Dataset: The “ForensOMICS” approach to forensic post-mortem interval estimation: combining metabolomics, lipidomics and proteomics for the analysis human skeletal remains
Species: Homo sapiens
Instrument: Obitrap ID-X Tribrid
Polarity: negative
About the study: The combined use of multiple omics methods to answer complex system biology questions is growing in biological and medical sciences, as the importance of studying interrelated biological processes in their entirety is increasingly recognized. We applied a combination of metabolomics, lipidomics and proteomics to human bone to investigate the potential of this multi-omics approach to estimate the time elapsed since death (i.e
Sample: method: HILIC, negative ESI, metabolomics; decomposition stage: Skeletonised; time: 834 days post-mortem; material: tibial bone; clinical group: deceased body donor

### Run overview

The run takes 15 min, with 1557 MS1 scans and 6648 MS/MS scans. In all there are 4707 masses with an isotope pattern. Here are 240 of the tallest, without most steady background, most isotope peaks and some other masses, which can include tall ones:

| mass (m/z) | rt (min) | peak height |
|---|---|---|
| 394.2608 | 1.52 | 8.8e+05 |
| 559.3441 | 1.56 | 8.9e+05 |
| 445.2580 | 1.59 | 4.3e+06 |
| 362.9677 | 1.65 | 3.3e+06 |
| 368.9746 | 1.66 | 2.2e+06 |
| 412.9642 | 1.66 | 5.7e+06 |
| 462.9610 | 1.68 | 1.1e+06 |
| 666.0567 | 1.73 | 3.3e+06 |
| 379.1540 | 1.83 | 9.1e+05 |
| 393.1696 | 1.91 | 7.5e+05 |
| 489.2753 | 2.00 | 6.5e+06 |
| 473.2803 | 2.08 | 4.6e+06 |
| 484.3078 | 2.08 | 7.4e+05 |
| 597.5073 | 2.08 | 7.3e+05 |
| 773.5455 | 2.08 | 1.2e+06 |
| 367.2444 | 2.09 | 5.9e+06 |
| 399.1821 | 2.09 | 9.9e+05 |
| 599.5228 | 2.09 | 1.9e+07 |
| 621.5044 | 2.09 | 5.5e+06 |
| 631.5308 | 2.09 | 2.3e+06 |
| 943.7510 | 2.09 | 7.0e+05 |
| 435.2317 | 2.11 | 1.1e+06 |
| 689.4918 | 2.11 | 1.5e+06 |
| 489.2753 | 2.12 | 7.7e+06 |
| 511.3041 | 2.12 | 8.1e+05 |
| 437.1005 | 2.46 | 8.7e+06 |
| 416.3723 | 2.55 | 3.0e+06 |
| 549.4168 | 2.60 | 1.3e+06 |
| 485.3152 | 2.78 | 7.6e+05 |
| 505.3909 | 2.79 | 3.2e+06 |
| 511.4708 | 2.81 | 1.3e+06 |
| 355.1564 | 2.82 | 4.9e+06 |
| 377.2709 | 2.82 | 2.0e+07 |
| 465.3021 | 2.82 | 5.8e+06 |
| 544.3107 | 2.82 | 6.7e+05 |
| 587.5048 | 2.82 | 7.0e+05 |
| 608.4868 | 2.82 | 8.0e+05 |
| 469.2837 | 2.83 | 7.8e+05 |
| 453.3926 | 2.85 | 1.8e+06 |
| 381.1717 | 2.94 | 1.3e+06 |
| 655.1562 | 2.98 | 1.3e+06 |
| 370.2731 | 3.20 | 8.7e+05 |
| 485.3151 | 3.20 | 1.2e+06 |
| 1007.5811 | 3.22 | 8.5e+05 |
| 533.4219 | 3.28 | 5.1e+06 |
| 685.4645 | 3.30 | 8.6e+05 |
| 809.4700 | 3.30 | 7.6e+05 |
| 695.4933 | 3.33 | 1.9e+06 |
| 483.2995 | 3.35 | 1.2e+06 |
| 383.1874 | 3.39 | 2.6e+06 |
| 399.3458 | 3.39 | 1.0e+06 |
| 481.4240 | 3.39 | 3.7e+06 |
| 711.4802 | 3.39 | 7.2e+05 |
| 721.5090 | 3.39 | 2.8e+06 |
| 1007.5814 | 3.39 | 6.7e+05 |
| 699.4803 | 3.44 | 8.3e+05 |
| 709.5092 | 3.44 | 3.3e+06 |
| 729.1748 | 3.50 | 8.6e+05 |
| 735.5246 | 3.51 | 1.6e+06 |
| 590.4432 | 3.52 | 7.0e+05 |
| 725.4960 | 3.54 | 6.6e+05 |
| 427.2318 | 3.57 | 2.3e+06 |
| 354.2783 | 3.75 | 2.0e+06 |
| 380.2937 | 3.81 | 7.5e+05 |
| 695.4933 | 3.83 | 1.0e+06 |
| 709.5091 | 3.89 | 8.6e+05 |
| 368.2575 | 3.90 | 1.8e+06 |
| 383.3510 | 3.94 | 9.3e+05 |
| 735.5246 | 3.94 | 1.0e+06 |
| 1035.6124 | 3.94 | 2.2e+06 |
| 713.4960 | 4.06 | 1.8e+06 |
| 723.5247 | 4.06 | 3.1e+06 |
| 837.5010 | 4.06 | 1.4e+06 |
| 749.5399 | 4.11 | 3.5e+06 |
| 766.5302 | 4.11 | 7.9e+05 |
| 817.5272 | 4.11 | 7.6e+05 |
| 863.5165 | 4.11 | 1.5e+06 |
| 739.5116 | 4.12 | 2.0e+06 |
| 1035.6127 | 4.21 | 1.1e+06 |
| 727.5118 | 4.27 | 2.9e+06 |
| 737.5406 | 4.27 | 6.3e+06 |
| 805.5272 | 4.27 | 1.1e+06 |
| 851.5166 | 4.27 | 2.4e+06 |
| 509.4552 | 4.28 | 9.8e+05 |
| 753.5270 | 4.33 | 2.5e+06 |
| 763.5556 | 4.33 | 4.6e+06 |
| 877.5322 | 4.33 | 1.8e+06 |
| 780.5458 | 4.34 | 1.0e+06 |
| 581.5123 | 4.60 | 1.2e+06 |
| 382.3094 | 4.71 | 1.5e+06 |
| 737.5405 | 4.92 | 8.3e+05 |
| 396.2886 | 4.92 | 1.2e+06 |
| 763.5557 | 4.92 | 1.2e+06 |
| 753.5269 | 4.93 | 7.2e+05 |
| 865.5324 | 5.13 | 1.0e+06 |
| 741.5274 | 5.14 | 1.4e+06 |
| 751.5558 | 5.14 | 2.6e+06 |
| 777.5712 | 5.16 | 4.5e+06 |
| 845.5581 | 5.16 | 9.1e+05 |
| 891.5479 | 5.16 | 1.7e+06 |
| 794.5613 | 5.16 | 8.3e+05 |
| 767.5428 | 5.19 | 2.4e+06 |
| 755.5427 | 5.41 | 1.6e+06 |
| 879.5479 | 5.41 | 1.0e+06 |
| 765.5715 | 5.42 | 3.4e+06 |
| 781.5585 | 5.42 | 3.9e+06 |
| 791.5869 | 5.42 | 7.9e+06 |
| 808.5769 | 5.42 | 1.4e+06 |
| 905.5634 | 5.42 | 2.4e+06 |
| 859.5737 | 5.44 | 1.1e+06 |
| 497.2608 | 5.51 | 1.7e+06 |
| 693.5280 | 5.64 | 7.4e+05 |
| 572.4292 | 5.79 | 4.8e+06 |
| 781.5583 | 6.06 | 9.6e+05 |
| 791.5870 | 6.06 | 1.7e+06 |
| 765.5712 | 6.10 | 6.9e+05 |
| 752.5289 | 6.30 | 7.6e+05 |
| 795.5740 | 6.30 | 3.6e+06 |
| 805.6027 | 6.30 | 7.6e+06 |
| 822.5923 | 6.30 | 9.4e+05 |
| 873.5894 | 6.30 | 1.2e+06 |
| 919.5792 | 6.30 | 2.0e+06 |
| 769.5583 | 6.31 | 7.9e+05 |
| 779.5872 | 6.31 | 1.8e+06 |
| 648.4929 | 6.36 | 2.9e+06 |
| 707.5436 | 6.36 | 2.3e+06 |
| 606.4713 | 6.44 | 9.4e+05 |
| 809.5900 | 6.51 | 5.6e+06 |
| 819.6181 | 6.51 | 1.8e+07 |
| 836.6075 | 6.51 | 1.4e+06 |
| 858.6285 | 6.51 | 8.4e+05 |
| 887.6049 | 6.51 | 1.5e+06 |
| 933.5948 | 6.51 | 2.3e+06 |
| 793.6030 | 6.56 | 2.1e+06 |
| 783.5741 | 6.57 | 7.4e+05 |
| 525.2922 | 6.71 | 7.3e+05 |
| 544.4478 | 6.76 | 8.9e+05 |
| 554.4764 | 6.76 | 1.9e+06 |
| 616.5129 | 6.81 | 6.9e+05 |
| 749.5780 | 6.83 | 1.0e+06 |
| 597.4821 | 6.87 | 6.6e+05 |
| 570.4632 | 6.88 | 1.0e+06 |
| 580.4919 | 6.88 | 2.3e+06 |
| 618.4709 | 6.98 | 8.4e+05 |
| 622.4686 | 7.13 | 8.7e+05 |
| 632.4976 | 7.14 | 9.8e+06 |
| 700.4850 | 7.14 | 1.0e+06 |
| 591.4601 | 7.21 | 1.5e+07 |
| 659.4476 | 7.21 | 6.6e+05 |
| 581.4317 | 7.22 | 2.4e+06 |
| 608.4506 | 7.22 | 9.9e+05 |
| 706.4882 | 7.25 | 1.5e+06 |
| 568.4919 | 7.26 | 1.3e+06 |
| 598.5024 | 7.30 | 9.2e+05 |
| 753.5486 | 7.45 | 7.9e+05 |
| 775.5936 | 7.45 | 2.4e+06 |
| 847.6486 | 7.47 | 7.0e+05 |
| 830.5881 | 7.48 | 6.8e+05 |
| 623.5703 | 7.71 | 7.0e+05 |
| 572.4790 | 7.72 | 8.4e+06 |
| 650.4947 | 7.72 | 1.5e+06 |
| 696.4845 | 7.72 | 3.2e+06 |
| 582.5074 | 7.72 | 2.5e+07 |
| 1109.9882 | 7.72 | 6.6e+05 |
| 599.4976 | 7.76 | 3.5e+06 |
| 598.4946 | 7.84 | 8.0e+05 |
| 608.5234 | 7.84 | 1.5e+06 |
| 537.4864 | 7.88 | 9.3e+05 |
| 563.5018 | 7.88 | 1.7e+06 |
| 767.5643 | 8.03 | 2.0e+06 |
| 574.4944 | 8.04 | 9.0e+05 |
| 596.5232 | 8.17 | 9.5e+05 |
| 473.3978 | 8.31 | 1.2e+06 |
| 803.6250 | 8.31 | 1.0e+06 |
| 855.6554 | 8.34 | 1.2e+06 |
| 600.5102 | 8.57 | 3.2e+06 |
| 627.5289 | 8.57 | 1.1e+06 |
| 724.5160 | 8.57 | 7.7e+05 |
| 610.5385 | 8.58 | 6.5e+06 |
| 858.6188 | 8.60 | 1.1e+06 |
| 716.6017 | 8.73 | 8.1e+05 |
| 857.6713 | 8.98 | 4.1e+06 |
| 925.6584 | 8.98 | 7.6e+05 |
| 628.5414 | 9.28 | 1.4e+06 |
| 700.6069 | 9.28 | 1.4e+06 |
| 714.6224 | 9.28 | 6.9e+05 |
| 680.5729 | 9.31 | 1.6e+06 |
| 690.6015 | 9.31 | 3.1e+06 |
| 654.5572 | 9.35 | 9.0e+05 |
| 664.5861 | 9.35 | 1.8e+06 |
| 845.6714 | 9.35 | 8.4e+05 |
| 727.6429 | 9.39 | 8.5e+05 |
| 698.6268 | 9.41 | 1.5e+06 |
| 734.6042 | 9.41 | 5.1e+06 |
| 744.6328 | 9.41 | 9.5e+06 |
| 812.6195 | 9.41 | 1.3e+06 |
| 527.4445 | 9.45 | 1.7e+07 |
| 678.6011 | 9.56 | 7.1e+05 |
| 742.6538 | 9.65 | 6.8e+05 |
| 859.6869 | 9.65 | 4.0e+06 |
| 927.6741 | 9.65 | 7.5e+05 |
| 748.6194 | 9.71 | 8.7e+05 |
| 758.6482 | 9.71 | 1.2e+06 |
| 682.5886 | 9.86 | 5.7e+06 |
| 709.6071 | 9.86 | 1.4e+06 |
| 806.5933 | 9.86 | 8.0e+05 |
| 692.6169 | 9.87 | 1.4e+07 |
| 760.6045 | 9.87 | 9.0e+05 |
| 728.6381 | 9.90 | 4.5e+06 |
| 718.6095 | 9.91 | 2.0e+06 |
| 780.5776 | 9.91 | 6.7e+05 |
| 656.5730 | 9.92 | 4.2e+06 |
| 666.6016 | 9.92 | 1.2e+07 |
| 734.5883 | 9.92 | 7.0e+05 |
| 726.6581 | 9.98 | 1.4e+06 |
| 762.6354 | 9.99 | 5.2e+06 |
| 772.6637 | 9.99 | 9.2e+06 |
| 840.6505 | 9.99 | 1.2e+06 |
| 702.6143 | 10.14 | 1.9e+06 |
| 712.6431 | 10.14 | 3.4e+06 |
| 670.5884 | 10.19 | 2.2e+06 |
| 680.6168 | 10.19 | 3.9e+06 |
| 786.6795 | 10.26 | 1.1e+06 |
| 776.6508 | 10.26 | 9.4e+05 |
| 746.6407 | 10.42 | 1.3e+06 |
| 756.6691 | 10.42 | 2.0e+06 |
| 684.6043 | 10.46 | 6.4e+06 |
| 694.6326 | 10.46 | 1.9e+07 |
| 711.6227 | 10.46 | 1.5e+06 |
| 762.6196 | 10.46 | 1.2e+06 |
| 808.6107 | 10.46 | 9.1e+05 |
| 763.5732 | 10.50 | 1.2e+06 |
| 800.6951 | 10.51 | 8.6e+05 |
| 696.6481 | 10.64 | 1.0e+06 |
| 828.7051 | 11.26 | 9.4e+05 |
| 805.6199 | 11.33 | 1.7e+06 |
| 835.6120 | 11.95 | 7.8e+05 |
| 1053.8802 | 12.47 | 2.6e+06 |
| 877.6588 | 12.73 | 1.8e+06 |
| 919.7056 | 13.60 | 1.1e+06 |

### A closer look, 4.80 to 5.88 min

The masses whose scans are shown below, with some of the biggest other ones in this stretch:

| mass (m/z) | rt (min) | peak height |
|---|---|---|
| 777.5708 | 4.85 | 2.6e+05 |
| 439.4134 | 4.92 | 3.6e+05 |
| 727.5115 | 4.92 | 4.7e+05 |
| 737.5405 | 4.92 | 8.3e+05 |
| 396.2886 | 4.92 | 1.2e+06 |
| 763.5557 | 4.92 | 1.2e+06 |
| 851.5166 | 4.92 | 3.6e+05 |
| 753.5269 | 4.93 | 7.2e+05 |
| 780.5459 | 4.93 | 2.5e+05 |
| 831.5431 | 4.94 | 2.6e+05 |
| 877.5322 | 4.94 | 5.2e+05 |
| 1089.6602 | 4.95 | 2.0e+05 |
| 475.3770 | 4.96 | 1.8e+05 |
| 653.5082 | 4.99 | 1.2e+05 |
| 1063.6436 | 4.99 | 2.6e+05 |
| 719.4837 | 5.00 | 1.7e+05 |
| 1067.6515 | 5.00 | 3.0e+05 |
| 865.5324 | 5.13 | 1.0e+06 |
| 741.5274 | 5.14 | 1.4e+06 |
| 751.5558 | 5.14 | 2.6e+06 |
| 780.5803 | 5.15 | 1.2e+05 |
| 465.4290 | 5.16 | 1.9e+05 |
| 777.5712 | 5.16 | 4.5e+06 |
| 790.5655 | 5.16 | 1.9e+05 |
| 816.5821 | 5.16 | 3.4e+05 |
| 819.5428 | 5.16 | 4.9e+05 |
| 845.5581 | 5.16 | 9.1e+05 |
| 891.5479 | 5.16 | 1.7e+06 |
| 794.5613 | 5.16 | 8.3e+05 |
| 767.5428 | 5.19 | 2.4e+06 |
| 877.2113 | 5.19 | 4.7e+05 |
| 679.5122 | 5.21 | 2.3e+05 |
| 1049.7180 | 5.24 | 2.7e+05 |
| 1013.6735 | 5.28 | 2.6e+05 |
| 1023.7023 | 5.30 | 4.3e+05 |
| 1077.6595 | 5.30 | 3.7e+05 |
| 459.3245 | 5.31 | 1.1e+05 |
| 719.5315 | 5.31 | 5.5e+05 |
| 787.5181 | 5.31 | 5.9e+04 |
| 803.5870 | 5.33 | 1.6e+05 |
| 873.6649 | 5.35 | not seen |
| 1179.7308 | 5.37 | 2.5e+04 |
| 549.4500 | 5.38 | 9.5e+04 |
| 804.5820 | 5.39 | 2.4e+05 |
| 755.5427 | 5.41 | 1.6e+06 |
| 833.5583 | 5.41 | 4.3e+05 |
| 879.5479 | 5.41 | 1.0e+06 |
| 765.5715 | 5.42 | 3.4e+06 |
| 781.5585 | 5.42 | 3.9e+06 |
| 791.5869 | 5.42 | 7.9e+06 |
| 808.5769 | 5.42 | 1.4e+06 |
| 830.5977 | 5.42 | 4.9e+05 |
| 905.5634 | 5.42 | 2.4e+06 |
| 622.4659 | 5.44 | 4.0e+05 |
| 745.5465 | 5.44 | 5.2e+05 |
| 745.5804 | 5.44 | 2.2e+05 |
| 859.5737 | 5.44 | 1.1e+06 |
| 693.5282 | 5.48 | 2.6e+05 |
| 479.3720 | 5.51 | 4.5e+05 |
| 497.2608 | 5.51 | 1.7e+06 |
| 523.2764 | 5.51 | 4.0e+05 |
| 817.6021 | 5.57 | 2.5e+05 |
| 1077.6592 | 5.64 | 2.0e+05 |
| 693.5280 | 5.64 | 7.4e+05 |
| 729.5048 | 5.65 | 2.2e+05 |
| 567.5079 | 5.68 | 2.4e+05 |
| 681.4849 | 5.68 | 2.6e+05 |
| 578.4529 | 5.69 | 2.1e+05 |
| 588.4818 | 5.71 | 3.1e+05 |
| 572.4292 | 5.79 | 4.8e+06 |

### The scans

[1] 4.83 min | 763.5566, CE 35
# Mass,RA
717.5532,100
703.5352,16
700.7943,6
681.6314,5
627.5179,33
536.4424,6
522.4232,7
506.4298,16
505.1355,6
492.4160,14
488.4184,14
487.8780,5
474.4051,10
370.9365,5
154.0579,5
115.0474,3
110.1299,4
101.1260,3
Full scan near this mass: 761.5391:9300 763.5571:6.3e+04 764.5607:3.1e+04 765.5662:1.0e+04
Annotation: Ion formula C40H80N2O9P-; adduct and structure open.
Peak formulas, by exact mass:
- 717.5532 C39H78N2O7P-
- 703.5352 C38H76N2O7P-
- 536.4424 C29H63NO5P-
- 506.4298 C28H61NO4P-
- 492.4160 C27H59NO4P-
- 474.4051 C27H57NO3P-

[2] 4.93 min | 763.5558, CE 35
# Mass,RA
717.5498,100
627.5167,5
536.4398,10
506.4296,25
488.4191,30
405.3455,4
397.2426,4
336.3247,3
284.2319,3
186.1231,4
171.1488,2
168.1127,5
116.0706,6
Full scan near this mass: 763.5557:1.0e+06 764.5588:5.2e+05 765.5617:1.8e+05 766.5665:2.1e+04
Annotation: Ion formula C40H80N2O9P-; adduct and structure open. A better scan would help confirm this.
Peak formulas, by exact mass:
- 717.5498 C39H78N2O7P-
- 536.4398 C29H63NO5P-
- 506.4296 C28H61NO4P-
- 488.4191 C28H59NO3P-
- 116.0706 C5H10NO2-

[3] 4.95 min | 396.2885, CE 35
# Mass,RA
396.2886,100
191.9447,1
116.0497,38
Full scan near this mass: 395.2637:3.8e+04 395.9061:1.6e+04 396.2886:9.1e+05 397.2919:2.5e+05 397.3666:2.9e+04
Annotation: Candidate ion formulas, none certain: C26H38NO2-, score 0.59; C19H43NO5P-, score 0.35. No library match.

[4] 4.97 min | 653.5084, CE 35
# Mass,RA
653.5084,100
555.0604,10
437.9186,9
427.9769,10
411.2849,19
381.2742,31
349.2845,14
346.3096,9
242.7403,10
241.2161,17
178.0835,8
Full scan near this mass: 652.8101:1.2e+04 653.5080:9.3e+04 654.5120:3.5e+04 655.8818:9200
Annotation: C37H69N2O7-; most likely C37H70N2O7 as [M-H]-. No structure assigned. Likely class: Carboxylic acids and derivatives.
Possible structures for C37H70N2O7 [M-H]- (probability):
- CC(C)CCCCCCCCCCCC(=O)OC(CCCCCCCCCCCC(C)C)CC(=O)NCC(=O)NC(CO)C(=O)O, p=0.26
- NAGlySer 15:0/17:0, CCCCCCCCCCCCCCC(=O)OC(CCCCCCCC)CCCCCCCC(=O)NCC(=O)NC(CO)C(=O)O, p=0.12
- other, p=0.62
Peak formulas, by exact mass:
- 653.5084 C37H69N2O7- (precursor)
- 411.2849 C22H39N2O5-
- 381.2742 C21H37N2O4-
- 349.2845 C21H37N2O2-
- 346.3096 C23H40NO-
- 241.2161 C15H29O2-

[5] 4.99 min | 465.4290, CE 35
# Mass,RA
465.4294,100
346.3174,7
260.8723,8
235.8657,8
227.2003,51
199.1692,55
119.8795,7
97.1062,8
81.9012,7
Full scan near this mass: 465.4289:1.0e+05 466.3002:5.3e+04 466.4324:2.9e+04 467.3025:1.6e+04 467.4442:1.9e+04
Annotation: C30H57O3-; most likely C30H58O3 as [M-H]-. No structure assigned. A better scan would help confirm this.
Possible structures for C30H58O3 [M-H]- (probability):
- [(Z,12R)-12-hydroxyoctadec-9-enyl] dodecanoate, CCCCCCCCCCCC(=O)OCCCCCCCCC=CCC(O)CCCCCC, p=0.10
- 16-hydroxyhexadecyl (Z)-tetradec-9-enoate, CCCCC=CCCCCCCCC(=O)OCCCCCCCCCCCCCCCCO, p=0.03
- CCCCCCCCCCCCCCCC(O)C(C=O)C(=O)CCCCCCCCCCC (in silico), p=0.03
- other, p=0.84
Peak formulas, by exact mass:
- 465.4294 C30H57O3- (precursor)
- 227.2003 C14H27O2-
- 199.1692 C12H23O2-

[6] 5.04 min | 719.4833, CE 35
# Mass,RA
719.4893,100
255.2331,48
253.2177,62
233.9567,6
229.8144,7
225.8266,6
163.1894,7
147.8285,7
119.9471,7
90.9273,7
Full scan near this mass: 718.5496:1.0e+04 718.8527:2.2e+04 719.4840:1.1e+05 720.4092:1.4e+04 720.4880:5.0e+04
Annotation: Tentative composition C38H72O10P-.
Peak formulas, by exact mass:
- 719.4893 C38H72O10P- (precursor)
- 255.2331 C16H31O2-
- 253.2177 C16H29O2-

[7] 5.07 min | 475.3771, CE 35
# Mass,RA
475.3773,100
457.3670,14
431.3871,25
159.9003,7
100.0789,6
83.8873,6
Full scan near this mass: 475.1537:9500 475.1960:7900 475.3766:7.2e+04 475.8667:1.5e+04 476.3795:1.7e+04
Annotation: Ion formula C30H51O4-; adduct and structure open.
Possible structures for C30H52O4 [M-H]- (probability):
- CCC(CCC(C)C1CCC2C3C(CCC12C)C1(C)CCCCC1CC3(O)O)C(C)CC(=O)O, p=0.09
- CC(C)CCCC(C)C1CCC2(C)C3CCC(C(C)(C)C(=O)O)C(C)(CC(=O)O)C3CCC12C, p=0.06
- CCC(CCC(C)C1CCC2C3C(O)CC4CC(O)CCC4(C)C3CCC12C)C(C)CC(=O)O, p=0.03
- other, p=0.82
Peak formulas, by exact mass:
- 475.3773 C30H51O4- (precursor)
- 457.3670 C30H49O3-
- 431.3871 C29H51O2-

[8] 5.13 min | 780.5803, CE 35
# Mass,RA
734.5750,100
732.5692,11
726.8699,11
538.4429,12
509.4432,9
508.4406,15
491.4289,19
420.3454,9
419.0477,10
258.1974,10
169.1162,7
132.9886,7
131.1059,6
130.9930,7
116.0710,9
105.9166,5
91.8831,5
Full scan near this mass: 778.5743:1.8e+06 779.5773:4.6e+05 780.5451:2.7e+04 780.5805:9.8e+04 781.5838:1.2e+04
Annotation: Precursor loses CH2O2 to 734.5750. Formula: undetermined. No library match.

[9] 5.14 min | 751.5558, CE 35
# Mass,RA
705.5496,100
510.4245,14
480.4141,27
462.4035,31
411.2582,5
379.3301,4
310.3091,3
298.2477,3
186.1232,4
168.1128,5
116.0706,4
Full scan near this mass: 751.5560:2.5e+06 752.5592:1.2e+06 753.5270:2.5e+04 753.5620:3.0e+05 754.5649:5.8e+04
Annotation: Tentative composition C41H75N4O8-.
Peak formulas, by exact mass:
- 705.5496 C40H73N4O6-
- 510.4245 C29H56N3O4-
- 480.4141 C28H54N3O3-
- 462.4035 C28H52N3O2-
- 411.2582 C20H35N4O5-
- 168.1128 C8H14N3O-

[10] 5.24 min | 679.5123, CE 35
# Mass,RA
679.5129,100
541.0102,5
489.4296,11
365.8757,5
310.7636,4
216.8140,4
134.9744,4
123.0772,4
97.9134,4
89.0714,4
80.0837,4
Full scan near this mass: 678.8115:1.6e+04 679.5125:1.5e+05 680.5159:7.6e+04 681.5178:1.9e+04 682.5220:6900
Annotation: Ion formula C40H71O8-; adduct and structure open. A better scan would help confirm this.

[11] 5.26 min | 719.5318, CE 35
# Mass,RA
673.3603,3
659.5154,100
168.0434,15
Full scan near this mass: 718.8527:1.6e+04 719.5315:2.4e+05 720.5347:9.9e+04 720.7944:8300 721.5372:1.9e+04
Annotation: Level 3: SM 32:1;O2 | C37H75N2O6P | [M+HCOO]-. Sum composition; the individual chains are not resolved.

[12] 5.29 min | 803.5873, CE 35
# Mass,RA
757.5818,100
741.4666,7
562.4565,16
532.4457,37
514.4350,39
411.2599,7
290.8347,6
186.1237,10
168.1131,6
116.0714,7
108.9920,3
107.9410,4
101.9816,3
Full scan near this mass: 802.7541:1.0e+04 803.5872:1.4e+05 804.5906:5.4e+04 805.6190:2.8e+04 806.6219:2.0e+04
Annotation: Precursor loses CH2O2 to 757.5818. Formula: undetermined. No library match.

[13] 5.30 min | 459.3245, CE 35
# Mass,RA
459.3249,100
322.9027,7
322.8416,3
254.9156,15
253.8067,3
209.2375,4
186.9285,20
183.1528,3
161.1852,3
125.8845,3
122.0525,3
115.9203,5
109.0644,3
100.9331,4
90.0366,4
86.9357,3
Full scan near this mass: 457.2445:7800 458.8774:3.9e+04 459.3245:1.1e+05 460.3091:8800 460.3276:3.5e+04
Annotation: Tentative composition C32H43O2-. Another ion of the same compound would help confirm this.

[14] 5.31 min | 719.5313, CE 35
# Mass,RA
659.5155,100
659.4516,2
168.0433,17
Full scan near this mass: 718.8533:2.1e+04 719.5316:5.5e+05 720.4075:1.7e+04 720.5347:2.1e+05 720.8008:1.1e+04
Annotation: Tentative composition C38H76N2O8P-.

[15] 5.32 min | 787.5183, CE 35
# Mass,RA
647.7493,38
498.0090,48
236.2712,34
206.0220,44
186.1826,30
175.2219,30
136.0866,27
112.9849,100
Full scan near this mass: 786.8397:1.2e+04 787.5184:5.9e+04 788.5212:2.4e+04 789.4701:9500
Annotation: Elutes with scan 11, and together they fit one molecule, C37H75N2O6P, as [M+HCOO]- there and [M+HCOO+HCOONa]- here. The ion is then C39H77N2NaO10P-.

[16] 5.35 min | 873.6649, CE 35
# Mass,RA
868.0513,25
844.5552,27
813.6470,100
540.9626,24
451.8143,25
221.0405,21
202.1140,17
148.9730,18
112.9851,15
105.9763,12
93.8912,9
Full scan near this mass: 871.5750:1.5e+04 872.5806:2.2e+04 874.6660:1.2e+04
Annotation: Tentative composition C48H94N2O9P-. A better scan would help confirm this.

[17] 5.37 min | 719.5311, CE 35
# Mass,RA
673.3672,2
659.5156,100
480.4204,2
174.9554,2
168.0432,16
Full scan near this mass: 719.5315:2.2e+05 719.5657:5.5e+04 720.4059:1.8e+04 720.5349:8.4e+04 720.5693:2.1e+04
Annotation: Fragments are those of a sphingomyelin. Mass fits SM 32:1;O2, C37H75N2O6P, as [M+HCOO]-.

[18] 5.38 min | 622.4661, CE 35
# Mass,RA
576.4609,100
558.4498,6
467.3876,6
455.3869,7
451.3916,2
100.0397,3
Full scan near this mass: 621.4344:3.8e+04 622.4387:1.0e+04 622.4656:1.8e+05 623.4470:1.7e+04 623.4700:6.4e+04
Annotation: Ion formula C36H64NO7-; adduct and structure open.
Peak formulas, by exact mass:
- 576.4609 C35H62NO5-
- 558.4498 C35H60NO4-
- 455.3869 C31H51O2-

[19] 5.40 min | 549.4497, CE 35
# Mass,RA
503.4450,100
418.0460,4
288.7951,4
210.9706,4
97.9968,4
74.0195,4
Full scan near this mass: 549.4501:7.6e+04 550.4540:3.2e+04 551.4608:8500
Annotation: Precursor loses CH2O2 to 503.4450. Candidate ion formulas, none certain: C34H61O5-, score 0.64; C29H61N2O7-, score 0.09. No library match.

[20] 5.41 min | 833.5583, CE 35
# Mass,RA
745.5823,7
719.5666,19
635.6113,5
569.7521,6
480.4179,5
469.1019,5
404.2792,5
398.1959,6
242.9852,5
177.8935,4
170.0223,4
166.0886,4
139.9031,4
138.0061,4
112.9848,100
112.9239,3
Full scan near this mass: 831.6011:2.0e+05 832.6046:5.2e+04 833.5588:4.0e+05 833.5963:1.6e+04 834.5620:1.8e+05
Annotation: Tentative composition C43H78N4NaO10-. Another ion of the same compound would help confirm this.
Peak formulas, by exact mass:
- 170.0223 C8H5NNaO2-
- 112.9848 C2H2NaO4-

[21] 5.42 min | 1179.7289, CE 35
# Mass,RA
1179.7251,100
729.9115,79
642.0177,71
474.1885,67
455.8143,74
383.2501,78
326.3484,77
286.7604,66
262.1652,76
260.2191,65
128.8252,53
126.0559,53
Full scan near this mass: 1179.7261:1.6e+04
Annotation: Tentative composition C59H107N2O21-. A better scan would help confirm this. Much of the strong signal is not assigned to this ion.

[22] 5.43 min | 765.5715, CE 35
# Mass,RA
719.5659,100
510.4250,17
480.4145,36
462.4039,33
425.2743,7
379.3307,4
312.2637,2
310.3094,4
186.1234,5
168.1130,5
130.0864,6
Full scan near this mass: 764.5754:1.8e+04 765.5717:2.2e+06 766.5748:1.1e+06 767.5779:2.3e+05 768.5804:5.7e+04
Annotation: Tentative composition C42H77N4O8-.
Peak formulas, by exact mass:
- 719.5659 C41H75N4O6-
- 462.4039 C28H52N3O2-
- 425.2743 C21H37N4O5-
- 186.1234 C8H16N3O2-
- 168.1130 C8H14N3O-
- 130.0864 C6H12NO2-

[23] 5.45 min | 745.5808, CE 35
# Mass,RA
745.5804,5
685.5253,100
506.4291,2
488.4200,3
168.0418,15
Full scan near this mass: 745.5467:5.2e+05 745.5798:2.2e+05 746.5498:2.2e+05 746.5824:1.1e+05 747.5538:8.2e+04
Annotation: Candidate ion formulas, none certain: C41H82N2O7P-, score 0.13. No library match. The spectrum may be mixed.

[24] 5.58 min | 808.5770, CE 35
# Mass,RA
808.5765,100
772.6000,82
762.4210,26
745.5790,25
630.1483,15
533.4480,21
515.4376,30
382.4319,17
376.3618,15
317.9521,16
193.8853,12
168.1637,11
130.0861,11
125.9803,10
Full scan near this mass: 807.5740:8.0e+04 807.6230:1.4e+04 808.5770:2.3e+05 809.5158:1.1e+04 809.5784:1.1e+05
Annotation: Tentative composition C42H83NO11P-. A better scan would help confirm this.

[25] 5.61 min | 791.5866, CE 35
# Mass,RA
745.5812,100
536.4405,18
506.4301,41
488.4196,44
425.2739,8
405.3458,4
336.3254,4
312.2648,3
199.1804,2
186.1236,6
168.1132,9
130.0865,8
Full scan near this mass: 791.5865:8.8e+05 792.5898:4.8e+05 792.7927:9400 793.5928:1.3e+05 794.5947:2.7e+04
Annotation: Tentative composition C42H84N2O9P-. A better scan would help confirm this.
Peak formulas, by exact mass:
- 745.5812 C41H82N2O7P-
- 536.4405 C29H63NO5P-
- 506.4301 C28H61NO4P-
- 488.4196 C28H59NO3P-
- 130.0865 C6H12NO2-

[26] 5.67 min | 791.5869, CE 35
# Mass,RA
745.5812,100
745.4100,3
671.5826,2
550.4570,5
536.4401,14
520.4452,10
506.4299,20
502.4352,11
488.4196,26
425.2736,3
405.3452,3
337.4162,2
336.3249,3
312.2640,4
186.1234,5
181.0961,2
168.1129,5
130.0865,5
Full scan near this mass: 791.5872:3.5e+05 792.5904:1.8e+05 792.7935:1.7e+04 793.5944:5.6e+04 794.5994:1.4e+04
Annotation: Tentative composition C42H84N2O9P-. A better scan would help confirm this.
Peak formulas, by exact mass:
- 745.5812 C41H82N2O7P-
- 550.4570 C30H65NO5P-
- 536.4401 C29H63NO5P-
- 520.4452 C29H63NO4P-
- 506.4299 C28H61NO4P-
- 502.4352 C29H61NO3P-
- 488.4196 C28H59NO3P-
- 130.0865 C6H12NO2-

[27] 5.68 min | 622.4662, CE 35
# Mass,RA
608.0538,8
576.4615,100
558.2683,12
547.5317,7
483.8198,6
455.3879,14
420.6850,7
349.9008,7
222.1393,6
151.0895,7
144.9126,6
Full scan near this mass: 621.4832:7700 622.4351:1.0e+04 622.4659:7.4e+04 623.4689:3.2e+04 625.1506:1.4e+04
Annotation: Ion formula C36H64NO7-; adduct and structure open. A better scan would help confirm this.
Peak formulas, by exact mass:
- 576.4615 C35H62NO5-
- 455.3879 C31H51O2-

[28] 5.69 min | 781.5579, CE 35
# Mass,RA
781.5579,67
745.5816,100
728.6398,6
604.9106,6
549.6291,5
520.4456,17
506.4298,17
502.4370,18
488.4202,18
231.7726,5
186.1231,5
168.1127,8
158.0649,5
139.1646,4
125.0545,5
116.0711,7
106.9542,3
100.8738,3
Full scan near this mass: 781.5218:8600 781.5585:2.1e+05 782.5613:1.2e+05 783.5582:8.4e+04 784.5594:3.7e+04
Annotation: Elutes with scan 25, and together they fit one molecule, C41H83N2O7P, as [M+HCOO]- there and [M+Cl]- here. Going by this scan only: Precursor loses HCl to 745.5816. Formula: undetermined. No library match.

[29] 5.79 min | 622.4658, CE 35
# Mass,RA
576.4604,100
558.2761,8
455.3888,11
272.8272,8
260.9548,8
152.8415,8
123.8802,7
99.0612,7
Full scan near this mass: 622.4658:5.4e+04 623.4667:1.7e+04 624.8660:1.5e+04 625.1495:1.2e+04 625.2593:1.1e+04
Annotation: Ion formula C36H64NO7-; adduct and structure open. A better scan would help confirm this.
Peak formulas, by exact mass:
- 576.4604 C35H62NO5-
- 455.3888 C31H51O2-

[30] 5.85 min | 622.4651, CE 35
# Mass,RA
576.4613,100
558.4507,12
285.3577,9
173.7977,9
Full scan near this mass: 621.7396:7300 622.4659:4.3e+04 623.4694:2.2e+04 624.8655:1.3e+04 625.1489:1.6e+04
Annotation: Tentative composition C36H64NO7-.
Peak formulas, by exact mass:
- 576.4613 C35H62NO5-
- 558.4507 C35H60NO4-

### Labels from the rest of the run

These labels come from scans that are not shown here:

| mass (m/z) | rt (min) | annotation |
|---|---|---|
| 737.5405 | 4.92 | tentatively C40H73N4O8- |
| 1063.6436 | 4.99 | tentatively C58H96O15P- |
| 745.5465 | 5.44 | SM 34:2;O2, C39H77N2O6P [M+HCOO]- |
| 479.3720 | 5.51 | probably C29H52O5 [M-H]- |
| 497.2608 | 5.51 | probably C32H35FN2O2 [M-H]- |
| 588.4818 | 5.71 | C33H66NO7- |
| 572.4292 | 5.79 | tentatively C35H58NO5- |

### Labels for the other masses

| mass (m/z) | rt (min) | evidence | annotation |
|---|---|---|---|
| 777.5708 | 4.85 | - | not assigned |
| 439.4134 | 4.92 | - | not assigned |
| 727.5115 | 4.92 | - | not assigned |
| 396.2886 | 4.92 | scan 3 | not assigned |
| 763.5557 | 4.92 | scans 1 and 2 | C40H80N2O9P-, which with 753.5269, 780.5459 and 831.5431 fits [M+HCOO]- of C39H79N2O7P |
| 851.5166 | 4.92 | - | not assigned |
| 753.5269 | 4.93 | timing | probably [M+Cl]- of the molecule that gives 763.5557 (C39H79N2O7P) |
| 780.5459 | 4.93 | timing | probably [M+NO3]- of the molecule that gives 763.5557 (C39H79N2O7P) |
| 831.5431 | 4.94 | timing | probably [M+HCOO+HCOONa]- of the molecule that gives 763.5557 (C39H79N2O7P) |
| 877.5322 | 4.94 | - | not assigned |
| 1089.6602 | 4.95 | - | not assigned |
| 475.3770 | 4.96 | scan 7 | C30H51O4- |
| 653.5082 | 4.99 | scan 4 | probably C37H70N2O7 [M-H]- |
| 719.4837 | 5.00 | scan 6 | tentatively C38H72O10P- |
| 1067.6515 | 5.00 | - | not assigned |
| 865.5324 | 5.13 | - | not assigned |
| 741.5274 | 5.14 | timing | probably [M+Cl]- of the molecule that gives 751.5558 (tentatively C40H74N4O6) |
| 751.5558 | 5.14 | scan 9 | tentatively C41H75N4O8-, which with 741.5274 and 819.5428 fits [M+HCOO]- of C40H74N4O6 |
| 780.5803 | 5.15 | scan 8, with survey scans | probably an isotope peak of 777.5712 |
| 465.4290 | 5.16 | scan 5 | probably C30H58O3 [M-H]- |
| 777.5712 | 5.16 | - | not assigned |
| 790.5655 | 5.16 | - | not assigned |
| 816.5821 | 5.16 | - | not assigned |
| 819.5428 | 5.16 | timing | probably [M+HCOO+HCOONa]- of the molecule that gives 751.5558 (tentatively C40H74N4O6) |
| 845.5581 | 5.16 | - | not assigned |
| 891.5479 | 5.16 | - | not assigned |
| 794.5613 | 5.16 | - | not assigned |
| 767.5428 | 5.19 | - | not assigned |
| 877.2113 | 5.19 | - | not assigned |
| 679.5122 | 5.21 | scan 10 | probably C40H71O8- |
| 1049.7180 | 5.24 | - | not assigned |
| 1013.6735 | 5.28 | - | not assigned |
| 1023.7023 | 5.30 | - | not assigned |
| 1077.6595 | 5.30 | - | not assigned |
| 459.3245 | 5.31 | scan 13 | tentatively C32H43O2- |
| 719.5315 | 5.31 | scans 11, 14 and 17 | SM 32:1;O2, C37H75N2O6P [M+HCOO]- |
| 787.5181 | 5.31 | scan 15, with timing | probably [M+HCOO+HCOONa]- of the molecule that gives 719.5315 (SM 32:1;O2) |
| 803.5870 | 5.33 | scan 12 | not assigned |
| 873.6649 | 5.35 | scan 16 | tentatively C48H94N2O9P- (not in the survey scan, so doubtful) |
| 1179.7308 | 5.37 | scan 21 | tentatively C59H107N2O21- (the spectrum may be mixed) |
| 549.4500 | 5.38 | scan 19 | not assigned |
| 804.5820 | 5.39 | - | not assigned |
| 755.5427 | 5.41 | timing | probably [M+Cl]- of the molecule that gives 765.5715 (tentatively C41H76N4O6) |
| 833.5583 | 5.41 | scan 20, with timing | probably [M+HCOO+HCOONa]- of the molecule that gives 765.5715 (tentatively C41H76N4O6) |
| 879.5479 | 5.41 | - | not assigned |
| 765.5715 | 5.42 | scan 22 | tentatively C42H77N4O8-, which with 755.5427 and 833.5583 fits [M+HCOO]- of C41H76N4O6 |
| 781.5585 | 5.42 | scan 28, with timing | probably [M+Cl]- of the molecule that gives 791.5869 (tentatively C41H83N2O7P) |
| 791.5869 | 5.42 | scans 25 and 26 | tentatively C42H84N2O9P-, which with 745.5804, 781.5585 and 859.5737 fits [M+HCOO]- of C41H83N2O7P |
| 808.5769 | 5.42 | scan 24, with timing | tentatively C42H83NO11P-, though it may just be [M+NO3]- of the molecule that gives 791.5869 (tentatively C41H83N2O7P) |
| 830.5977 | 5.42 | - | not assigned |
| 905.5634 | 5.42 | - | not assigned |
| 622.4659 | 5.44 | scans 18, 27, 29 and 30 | C36H64NO7- |
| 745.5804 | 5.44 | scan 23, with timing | probably [M-H]- of the molecule that gives 791.5869 (tentatively C41H83N2O7P) |
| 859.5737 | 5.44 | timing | probably [M+HCOO+HCOONa]- of the molecule that gives 791.5869 (tentatively C41H83N2O7P) |
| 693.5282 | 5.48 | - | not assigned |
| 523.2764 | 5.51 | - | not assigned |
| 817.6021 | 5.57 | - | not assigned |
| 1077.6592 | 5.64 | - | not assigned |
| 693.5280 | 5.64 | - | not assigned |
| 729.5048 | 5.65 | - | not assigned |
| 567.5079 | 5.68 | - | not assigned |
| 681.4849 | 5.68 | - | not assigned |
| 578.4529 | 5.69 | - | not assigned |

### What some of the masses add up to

- At 4.92 min, 4 masses probably come from one molecule, C39H79N2O7P: 763.5557 [M+HCOO]-, 753.5269 [M+Cl]-, 780.5459 [M+NO3]- and 831.5431 [M+HCOO+HCOONa]-.
- At 5.14 min, 3 masses probably come from one molecule, C40H74N4O6: 751.5558 [M+HCOO]-, 741.5274 [M+Cl]- and 819.5428 [M+HCOO+HCOONa]-.
- At 5.31 min, 2 masses probably come from one molecule, SM 32:1;O2 (C37H75N2O6P): 719.5315 [M+HCOO]- and 787.5181 [M+HCOO+HCOONa]-.
- At 5.42 min, 4 masses probably come from one molecule, C41H83N2O7P: 791.5869 [M+HCOO]-, 745.5804 [M-H]-, 781.5585 [M+Cl]- and 859.5737 [M+HCOO+HCOONa]-.
- At 5.42 min, 3 masses probably come from one molecule, C41H76N4O6: 765.5715 [M+HCOO]-, 755.5427 [M+Cl]- and 833.5583 [M+HCOO+HCOONa]-.